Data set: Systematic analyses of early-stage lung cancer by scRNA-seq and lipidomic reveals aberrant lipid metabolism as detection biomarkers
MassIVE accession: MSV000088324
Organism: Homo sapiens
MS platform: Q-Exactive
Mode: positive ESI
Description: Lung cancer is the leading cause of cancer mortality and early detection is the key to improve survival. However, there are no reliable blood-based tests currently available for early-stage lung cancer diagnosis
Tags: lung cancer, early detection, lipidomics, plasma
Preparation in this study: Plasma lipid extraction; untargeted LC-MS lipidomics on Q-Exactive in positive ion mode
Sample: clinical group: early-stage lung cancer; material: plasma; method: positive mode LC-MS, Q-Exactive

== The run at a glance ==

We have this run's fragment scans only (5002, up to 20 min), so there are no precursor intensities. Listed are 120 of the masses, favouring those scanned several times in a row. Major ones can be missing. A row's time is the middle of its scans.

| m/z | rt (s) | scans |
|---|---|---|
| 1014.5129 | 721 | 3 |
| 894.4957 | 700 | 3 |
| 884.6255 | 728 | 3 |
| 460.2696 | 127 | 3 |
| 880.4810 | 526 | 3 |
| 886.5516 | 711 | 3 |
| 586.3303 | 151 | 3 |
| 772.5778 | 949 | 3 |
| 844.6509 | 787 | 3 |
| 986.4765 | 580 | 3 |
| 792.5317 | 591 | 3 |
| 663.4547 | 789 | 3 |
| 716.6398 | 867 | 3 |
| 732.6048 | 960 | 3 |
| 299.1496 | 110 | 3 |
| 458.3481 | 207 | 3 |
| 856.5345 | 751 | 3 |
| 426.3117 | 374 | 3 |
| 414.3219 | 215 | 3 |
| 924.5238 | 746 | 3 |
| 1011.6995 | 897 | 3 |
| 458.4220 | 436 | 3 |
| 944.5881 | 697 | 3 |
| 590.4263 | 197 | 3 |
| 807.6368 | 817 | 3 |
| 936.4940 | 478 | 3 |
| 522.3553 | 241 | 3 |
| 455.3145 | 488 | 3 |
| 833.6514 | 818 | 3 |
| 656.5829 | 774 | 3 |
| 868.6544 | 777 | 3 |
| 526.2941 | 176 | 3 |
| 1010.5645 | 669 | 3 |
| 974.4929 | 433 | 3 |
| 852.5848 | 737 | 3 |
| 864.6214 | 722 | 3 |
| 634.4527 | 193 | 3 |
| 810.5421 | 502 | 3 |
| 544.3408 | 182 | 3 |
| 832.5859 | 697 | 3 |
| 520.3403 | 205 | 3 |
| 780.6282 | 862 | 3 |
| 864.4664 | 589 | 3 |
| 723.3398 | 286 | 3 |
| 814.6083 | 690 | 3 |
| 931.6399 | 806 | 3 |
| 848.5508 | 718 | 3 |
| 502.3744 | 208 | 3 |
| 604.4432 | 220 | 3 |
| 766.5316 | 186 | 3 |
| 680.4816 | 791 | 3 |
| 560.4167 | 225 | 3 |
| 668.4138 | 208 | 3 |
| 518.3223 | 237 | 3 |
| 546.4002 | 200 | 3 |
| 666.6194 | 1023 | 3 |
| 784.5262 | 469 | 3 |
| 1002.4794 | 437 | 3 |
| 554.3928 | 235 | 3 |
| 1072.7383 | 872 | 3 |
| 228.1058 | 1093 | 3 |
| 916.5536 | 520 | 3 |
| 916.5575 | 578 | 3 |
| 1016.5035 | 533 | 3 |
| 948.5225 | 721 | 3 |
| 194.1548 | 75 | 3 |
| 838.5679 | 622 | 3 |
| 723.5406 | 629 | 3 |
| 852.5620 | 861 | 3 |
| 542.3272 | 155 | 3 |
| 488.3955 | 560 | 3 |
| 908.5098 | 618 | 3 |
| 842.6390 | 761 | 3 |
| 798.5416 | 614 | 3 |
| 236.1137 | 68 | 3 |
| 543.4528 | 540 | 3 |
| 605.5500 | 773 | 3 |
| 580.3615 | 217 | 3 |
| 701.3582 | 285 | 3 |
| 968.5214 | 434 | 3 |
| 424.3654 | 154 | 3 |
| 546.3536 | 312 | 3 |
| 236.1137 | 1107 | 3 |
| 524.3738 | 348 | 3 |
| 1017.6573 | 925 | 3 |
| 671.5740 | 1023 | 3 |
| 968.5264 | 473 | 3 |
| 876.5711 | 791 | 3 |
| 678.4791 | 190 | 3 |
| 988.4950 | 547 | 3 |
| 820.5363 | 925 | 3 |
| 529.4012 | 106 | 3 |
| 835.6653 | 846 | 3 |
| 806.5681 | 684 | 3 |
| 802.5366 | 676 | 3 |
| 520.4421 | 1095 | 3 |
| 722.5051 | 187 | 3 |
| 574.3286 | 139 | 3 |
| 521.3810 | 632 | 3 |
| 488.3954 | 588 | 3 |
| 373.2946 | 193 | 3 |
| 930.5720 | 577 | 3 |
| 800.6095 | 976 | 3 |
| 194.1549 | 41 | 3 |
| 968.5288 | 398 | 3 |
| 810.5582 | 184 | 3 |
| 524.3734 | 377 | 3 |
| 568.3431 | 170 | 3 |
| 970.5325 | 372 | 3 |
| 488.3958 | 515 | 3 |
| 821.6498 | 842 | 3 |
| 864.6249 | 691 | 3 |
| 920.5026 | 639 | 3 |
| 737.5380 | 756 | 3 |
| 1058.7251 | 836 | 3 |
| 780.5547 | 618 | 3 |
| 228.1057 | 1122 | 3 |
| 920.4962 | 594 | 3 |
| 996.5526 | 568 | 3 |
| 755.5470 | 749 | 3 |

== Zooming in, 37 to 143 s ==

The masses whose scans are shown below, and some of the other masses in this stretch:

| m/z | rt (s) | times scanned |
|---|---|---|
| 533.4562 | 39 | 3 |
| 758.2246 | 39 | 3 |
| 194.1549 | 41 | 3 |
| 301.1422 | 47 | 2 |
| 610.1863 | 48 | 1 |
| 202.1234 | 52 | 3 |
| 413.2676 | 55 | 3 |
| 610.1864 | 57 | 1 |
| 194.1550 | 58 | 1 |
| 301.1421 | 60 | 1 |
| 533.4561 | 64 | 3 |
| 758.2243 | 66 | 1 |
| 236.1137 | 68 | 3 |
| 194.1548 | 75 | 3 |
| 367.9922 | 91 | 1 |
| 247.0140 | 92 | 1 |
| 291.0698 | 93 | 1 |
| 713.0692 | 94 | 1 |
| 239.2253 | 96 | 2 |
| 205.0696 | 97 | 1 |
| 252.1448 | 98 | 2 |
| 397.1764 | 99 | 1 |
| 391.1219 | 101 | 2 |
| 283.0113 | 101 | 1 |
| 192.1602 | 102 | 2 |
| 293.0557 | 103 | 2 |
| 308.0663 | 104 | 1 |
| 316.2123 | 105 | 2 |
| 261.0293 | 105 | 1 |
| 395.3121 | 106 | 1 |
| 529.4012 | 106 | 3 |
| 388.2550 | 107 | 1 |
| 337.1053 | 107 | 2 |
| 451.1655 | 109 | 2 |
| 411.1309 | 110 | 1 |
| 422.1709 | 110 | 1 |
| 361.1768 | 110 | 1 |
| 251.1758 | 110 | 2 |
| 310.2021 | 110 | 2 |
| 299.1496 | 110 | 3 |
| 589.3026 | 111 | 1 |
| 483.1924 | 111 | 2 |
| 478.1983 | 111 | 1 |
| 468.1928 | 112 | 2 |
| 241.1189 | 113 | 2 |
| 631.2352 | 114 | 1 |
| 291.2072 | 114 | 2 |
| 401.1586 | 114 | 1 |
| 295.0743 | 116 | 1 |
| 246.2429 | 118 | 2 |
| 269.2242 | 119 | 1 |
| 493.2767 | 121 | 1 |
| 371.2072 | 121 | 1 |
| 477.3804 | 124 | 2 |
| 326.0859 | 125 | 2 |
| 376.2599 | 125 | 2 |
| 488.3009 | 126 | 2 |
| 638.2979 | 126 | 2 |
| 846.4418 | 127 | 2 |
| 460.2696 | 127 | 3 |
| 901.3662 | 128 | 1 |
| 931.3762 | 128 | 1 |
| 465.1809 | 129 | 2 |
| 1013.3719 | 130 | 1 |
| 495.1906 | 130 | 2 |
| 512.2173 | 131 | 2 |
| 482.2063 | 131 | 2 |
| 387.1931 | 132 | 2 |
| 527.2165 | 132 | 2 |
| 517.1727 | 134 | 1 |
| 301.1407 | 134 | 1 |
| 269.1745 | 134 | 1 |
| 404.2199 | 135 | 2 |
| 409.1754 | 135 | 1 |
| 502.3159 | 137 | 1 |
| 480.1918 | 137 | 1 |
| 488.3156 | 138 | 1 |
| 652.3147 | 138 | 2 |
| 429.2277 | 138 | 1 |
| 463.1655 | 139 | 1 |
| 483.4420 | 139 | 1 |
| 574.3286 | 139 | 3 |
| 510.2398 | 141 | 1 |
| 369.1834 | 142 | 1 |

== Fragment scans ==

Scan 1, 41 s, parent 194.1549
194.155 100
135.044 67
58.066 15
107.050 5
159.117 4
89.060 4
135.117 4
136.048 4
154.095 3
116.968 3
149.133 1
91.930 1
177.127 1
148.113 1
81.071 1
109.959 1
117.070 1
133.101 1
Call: Likely formula C12H19NO ([M+H]+, ion C12H20NO+).

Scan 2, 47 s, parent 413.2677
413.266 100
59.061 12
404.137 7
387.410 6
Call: Composition C24H38NaO4+; not identified further. This scan alone may not settle the call.

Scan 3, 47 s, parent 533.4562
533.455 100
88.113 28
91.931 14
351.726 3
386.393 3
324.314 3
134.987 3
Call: Composition C32H62NaO4+; not identified further. This ion alone may not settle the call.

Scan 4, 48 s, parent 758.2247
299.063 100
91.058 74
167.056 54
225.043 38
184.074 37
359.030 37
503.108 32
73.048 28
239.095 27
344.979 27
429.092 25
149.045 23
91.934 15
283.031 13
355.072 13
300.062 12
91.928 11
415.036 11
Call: Likely siloxane background ion. Confidence 0.95.

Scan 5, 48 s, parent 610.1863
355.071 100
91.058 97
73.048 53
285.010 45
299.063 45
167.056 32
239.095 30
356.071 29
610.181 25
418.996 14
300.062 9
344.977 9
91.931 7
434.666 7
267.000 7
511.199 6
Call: Likely siloxane background ion. Confidence 0.95.

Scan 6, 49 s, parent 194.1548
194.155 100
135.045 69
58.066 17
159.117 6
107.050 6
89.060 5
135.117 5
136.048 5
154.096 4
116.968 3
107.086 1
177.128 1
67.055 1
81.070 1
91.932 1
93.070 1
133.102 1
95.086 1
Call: Likely formula C12H19NO ([M+H]+, ion C12H20NO+).

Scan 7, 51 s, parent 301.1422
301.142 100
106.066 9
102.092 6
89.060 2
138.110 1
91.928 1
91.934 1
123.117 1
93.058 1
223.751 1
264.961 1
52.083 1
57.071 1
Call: Low-mass fragments fit 123.117 C9H15+, 106.066 C7H8N+, 89.060 C4H9O2+, 57.071 C4H9+.

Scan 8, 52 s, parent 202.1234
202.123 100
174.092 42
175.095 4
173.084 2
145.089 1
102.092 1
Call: Tentatively 6-ethoxy-2,4-dimethylquinoline, CCOc1ccc2nc(C)cc(C)c2c1 (C13H15NO, [M+H]+). Confidence 0.67.
Ranked candidates for C13H15NO [M+H]+:
  6-ethoxy-2,4-dimethylquinoline, CCOc1ccc2nc(C)cc(C)c2c1 67%
  something else 33%
Peak assignments:
  202.123 C13H16NO+ (precursor)
  174.092 C11H12NO+ (C2H4 lost)

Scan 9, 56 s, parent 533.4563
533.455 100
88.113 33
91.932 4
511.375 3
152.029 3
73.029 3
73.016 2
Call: Composition C32H62NaO4+; not identified further. This ion alone may not settle the call.

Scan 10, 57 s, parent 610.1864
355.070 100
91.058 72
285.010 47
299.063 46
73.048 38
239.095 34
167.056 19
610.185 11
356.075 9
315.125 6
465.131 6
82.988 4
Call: Likely siloxane background ion. Confidence 0.95.

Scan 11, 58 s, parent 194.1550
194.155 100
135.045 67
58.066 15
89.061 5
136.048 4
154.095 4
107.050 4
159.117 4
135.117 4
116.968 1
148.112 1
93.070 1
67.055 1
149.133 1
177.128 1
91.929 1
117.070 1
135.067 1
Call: Likely formula C12H19NO ([M+H]+, ion C12H20NO+).

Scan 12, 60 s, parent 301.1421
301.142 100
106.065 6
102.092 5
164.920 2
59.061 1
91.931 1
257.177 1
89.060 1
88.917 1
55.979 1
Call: Low-mass fragments fit 106.065 C7H8N+, 89.060 C4H9O2+, 59.061 C2H7N2+.

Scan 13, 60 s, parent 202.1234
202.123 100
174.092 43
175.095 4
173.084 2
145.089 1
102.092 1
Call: Tentatively 6-ethoxy-2,4-dimethylquinoline, CCOc1ccc2nc(C)cc(C)c2c1 (C13H15NO, [M+H]+). Confidence 0.67. Class: Quinolines and derivatives.
Ranked candidates for C13H15NO [M+H]+:
  6-ethoxy-2,4-dimethylquinoline, CCOc1ccc2nc(C)cc(C)c2c1 67%
  something else 33%
Peak assignments:
  202.123 C13H16NO+ (precursor)
  174.092 C11H12NO+ (C2H4 lost)

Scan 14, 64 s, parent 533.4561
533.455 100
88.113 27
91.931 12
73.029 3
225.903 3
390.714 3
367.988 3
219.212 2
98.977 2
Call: Composition C32H62NaO4+; not identified further. This ion alone may not settle the call.

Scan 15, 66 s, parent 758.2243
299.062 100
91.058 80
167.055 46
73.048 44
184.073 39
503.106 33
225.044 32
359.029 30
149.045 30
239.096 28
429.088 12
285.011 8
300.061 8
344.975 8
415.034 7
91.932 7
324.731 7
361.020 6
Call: Likely siloxane background ion. Confidence 0.95.

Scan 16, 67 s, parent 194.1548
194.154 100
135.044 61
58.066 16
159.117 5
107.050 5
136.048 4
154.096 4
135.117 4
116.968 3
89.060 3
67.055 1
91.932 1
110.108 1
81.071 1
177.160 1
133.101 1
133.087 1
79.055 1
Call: Tentative composition C12H20NO+. This scan alone may not settle the call.

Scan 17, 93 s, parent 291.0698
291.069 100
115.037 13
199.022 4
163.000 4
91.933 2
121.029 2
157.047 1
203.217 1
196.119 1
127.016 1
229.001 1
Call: Likely formula C9H16O9 ([M+Na]+, ion C9H16NaO9+). Confidence 0.96.
Ranked candidates for C9H16O9 [M+Na]+:
  O=C(O)C1OC(OCC(O)CO)C(O)C(O)C1O (in silico) 9%
  O=C(O)C1OC(OC(CO)CO)C(O)C(O)C1O (in silico) 8%
  something else 83%
Peak assignments:
  291.069 C9H16NaO9+ (precursor)
  199.022 C6H8NaO6+ (C3H8O3 lost)
  157.047 C5H10NaO4+
  121.029 C7H5O2+
  115.037 C3H8NaO3+

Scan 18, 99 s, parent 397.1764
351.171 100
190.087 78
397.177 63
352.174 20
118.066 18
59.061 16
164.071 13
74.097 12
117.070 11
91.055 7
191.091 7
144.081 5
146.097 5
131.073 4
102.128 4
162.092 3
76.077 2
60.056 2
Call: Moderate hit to Benazeprilat, O=C(O)CN1C(=O)C(NC(CCc2ccccc2)C(=O)O)CCc2ccccc21; C22H24N2O5 as [M+H]+. The formula is firmer than the structure.
Peak assignments:
  397.177 C22H25N2O5+ (precursor)
  351.171 C21H23N2O3+ (CH2O2 lost)
  190.087 C11H12NO2+
  164.071 C9H10NO2+
  162.092 C10H12NO+
  146.097 C10H12N+
  144.081 C10H10N+
  118.066 C8H8N+
  117.070 C9H9+
  91.055 C7H7+

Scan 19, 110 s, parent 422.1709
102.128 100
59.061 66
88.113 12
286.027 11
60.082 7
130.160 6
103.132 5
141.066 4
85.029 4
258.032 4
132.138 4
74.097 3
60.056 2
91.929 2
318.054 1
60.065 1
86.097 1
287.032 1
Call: Tentative formulas, best first: C23H24N3O5+, score 0.32. Low-mass fragments fit 130.160 C8H20N+, 102.128 C6H16N+, 88.113 C5H14N+, 60.082 C3H10N+, 59.061 C2H7N2+.

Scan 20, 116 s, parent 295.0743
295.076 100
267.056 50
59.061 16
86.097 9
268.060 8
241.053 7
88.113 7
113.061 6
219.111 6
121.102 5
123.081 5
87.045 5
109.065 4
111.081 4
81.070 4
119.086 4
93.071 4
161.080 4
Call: Tentatively estazolam, Clc1ccc2c(c1)C(c1ccccc1)=NCc1nncn1-2 (C16H11ClN4, [M+H]+). Confidence 0.59.
Ranked candidates for C16H11ClN4 [M+H]+:
  estazolam, Clc1ccc2c(c1)C(c1ccccc1)=NCc1nncn1-2 59%
  something else 41%
Peak assignments:
  295.076 C16H12ClN4+ (precursor)
  241.053 C14H10ClN2+ (C2H2N2 lost)

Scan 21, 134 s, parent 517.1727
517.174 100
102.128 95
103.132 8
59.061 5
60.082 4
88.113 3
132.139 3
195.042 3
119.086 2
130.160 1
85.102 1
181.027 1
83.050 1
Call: Low-mass fragments fit 102.128 C6H16N+, 59.061 C2H7N2+.

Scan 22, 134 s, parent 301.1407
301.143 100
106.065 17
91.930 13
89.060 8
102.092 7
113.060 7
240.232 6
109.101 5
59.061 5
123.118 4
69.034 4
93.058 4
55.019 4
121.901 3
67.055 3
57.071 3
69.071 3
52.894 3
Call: Tentative composition C16H22NaO4+. The call may need more than this one scan.

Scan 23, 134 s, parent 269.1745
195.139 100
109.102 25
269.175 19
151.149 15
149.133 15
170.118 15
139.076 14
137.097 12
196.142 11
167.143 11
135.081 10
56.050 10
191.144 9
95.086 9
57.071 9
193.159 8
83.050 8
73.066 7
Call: Likely formula C15H24O4 ([M+H]+, ion C15H25O4+). Confidence 0.89.
Peak assignments:
  269.175 C15H25O4+ (precursor)
  195.139 C12H19O2+ (C3H6O2 lost)
  193.159 C13H21O+ (C2H4O3 lost)
  191.144 C13H19O+ (C2H6O3 lost)
  167.143 C11H19O+
  151.149 C11H19+
  149.133 C11H17+
  139.076 C8H11O2+
  137.097 C9H13O+
  135.081 C9H11O+
  109.102 C8H13+
  95.086 C7H11+
  83.050 C5H7O+
  73.066 C4H9O+
  57.071 C4H9+

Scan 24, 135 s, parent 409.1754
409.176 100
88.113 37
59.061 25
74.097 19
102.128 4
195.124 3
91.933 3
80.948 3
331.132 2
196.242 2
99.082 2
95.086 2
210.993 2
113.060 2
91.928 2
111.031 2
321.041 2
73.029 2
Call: Tentative formulas, best first: C23H25N2O5+, score 0.25. Low-mass fragments fit 102.128 C6H16N+, 99.082 C6H11O+, 95.086 C7H11+, 88.113 C5H14N+, 74.097 C4H12N+, 59.061 C2H7N2+.

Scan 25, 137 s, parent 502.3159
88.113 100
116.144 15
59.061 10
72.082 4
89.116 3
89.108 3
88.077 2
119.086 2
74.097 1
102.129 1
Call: Low-mass fragments fit 116.144 C7H18N+, 88.113 C5H14N+, 59.061 C2H7N2+.

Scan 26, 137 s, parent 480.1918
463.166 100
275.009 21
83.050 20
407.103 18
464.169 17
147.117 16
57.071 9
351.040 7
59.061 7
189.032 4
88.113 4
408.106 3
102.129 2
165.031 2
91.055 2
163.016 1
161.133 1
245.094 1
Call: Tentative composition C20H36NO8P2+. Confidence 0.58.
Ranked candidates for C20H32O8P2 [M+NH4]+:
  COP1(=O)OCC2(CO1)COP(=O)(Oc1ccc(C(C)(C)C)cc1C(C)(C)C)OC2 (in silico) 11%
  something else 89%
Peak assignments:
  463.166 C20H33O8P2+ (NH3 lost)
  407.103 C16H25O8P2+ (C4H11N lost)
  351.040 C12H17O8P2+
  275.009 C6H13O8P2+
  189.032 C7H10O4P+
  147.117 C11H15+
  83.050 C5H7O+
  57.071 C4H9+

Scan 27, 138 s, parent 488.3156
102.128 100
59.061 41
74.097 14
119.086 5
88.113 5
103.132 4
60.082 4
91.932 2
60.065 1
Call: Low-mass fragments fit 119.086 C9H11+, 102.128 C6H16N+, 74.097 C4H12N+, 59.061 C2H7N2+.

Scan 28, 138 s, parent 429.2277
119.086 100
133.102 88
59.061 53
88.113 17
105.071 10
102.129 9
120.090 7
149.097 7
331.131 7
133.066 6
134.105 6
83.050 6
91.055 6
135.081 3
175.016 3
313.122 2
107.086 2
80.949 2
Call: Tentative composition C25H33O6+. This scan alone may not settle the call. Confidence 0.72.
Peak assignments:
  149.097 C10H13O+
  133.102 C10H13+
  133.066 C9H9O+
  119.086 C9H11+
  105.071 C8H9+
  91.055 C7H7+
  83.050 C5H7O+

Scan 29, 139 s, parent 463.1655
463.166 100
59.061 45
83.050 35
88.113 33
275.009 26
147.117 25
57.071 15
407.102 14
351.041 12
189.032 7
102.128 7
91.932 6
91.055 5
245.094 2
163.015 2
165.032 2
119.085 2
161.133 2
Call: Tentative composition C20H33O8P2+. This scan alone may not settle the call. Confidence 0.73.
Ranked candidates for C20H32O8P2 [M+H]+:
  COP1(=O)OCC2(CO1)COP(=O)(Oc1ccc(C(C)(C)C)cc1C(C)(C)C)OC2 (in silico) 10%
  something else 90%
Peak assignments:
  463.166 C20H33O8P2+ (precursor)
  407.102 C16H25O8P2+ (C4H8 lost)
  351.041 C12H17O8P2+
  275.009 C6H13O8P2+
  245.094 C11H18O4P+
  189.032 C7H10O4P+
  163.015 C5H8O4P+
  147.117 C11H15+
  91.055 C7H7+
  83.050 C5H7O+
  57.071 C4H9+

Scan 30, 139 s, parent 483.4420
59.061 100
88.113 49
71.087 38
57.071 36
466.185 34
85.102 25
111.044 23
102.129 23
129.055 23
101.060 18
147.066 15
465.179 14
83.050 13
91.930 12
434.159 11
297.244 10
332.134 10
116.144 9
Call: Likely formula C30H58O4 ([M+H]+, ion C30H59O4+). Much of the strong signal is not assigned to this ion.

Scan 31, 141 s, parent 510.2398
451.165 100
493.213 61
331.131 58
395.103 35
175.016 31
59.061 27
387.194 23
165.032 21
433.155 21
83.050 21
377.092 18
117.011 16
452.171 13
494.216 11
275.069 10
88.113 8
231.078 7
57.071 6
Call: Likely formula C22H38O8P2 ([M+NH4]+, ion C22H42NO8P2+). Confidence 0.86.
Peak assignments:
  493.213 C22H39O8P2+ (NH3 lost)
  451.165 C19H33O8P2+ (C3H9N lost)
  433.155 C19H31O7P2+
  395.103 C15H25O8P2+
  231.078 C10H16O4P+
  175.016 C6H8O4P+
  165.032 C5H10O4P+
  83.050 C5H7O+
  57.071 C4H9+

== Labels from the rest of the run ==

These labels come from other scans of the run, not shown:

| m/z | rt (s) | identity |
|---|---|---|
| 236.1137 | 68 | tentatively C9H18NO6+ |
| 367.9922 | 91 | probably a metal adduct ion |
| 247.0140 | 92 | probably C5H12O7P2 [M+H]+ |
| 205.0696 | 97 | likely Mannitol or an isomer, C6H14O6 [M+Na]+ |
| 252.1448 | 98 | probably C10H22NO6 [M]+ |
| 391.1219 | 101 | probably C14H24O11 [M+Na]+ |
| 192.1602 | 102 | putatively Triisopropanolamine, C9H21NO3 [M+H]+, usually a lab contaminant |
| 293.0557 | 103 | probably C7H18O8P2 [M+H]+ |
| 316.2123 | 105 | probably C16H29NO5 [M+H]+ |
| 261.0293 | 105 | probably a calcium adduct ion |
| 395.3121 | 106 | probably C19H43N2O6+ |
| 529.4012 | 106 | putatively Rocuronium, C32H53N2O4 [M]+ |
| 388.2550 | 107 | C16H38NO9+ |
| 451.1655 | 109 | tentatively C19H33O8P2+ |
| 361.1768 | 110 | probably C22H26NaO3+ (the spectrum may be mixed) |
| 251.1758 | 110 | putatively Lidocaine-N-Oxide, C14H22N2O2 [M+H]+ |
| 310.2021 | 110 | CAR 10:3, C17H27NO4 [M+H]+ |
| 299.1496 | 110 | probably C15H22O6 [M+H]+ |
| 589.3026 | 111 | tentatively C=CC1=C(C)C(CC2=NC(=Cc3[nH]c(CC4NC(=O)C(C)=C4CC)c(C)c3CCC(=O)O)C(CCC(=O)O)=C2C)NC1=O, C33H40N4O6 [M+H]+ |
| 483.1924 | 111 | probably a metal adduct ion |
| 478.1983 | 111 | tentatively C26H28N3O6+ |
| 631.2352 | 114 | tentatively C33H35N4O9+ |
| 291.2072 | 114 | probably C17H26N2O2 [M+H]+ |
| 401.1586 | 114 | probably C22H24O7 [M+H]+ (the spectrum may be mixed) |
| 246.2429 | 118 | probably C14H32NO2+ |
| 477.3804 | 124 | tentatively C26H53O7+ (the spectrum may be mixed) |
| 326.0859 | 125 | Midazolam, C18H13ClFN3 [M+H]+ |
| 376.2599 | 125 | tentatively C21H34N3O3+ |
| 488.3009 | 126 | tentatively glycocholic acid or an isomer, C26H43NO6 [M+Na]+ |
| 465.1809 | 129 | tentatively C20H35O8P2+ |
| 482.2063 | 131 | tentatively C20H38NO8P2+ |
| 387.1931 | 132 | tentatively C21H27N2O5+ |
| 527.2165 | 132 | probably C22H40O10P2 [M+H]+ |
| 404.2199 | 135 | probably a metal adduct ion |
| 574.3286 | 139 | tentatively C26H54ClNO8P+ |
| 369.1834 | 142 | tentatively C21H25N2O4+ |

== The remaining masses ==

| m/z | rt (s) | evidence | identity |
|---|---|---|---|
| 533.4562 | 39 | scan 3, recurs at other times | probably C32H62NaO4+ (perhaps background, or a peak's tail) |
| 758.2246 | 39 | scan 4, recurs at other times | probably a siloxane background ion (perhaps background, or a peak's tail) |
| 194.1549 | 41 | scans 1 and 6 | probably C12H19NO [M+H]+ |
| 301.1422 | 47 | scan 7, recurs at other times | unknown (perhaps background, or a peak's tail) |
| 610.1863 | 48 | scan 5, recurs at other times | probably a siloxane background ion (perhaps background, or a peak's tail) |
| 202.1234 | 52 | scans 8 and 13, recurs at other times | tentatively 6-ethoxy-2,4-dimethylquinoline, C13H15NO [M+H]+ (perhaps background, or a peak's tail) |
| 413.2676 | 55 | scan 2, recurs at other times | probably C24H38NaO4+ (perhaps background, or a peak's tail) |
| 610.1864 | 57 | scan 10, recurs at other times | probably a siloxane background ion (perhaps background, or a peak's tail) |
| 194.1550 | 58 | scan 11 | probably C12H19NO [M+H]+ |
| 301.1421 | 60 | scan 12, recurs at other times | unknown (perhaps background, or a peak's tail) |
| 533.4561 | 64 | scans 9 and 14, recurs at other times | probably C32H62NaO4+ (perhaps background, or a peak's tail) |
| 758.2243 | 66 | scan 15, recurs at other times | probably a siloxane background ion (perhaps background, or a peak's tail) |
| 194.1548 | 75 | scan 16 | tentatively C12H20NO+ |
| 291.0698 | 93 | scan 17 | probably C9H16O9 [M+Na]+ |
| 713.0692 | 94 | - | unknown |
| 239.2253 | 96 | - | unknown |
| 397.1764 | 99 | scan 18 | tentatively Benazeprilat or an isomer, C22H24N2O5 [M+H]+ |
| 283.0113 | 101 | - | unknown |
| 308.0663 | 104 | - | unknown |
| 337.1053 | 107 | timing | probably [M+K]+ of the molecule that gives 299.1496 (C15H22O6) |
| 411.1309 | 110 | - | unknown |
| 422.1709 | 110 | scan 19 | unknown |
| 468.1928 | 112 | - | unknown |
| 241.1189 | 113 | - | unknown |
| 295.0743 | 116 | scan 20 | tentatively estazolam, C16H11ClN4 [M+H]+ |
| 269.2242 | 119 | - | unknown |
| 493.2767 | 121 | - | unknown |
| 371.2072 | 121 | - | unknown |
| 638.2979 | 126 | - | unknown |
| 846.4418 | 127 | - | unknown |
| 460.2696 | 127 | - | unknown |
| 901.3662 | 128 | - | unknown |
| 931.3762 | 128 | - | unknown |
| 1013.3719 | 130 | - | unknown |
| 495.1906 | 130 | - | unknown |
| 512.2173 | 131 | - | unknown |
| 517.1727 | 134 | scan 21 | unknown |
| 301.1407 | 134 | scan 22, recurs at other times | tentatively C16H22NaO4+ (perhaps background, or a peak's tail) |
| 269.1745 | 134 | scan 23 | probably C15H24O4 [M+H]+ |
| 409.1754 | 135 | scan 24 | unknown |
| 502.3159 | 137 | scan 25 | unknown |
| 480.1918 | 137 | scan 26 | tentatively C20H36NO8P2+ |
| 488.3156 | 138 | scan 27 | unknown |
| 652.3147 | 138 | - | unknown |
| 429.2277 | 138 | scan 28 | tentatively C25H33O6+ |
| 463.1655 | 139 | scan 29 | tentatively C20H33O8P2+ |
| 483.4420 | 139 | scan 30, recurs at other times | probably C30H58O4 [M+H]+ (the spectrum may be mixed) (perhaps background, or a peak's tail) |
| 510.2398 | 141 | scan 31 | probably C22H38O8P2 [M+NH4]+ |

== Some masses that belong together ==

- At 110 s, 2 masses probably come from one molecule, C15H22O6: 299.1496 [M+H]+ and 337.1053 [M+K]+.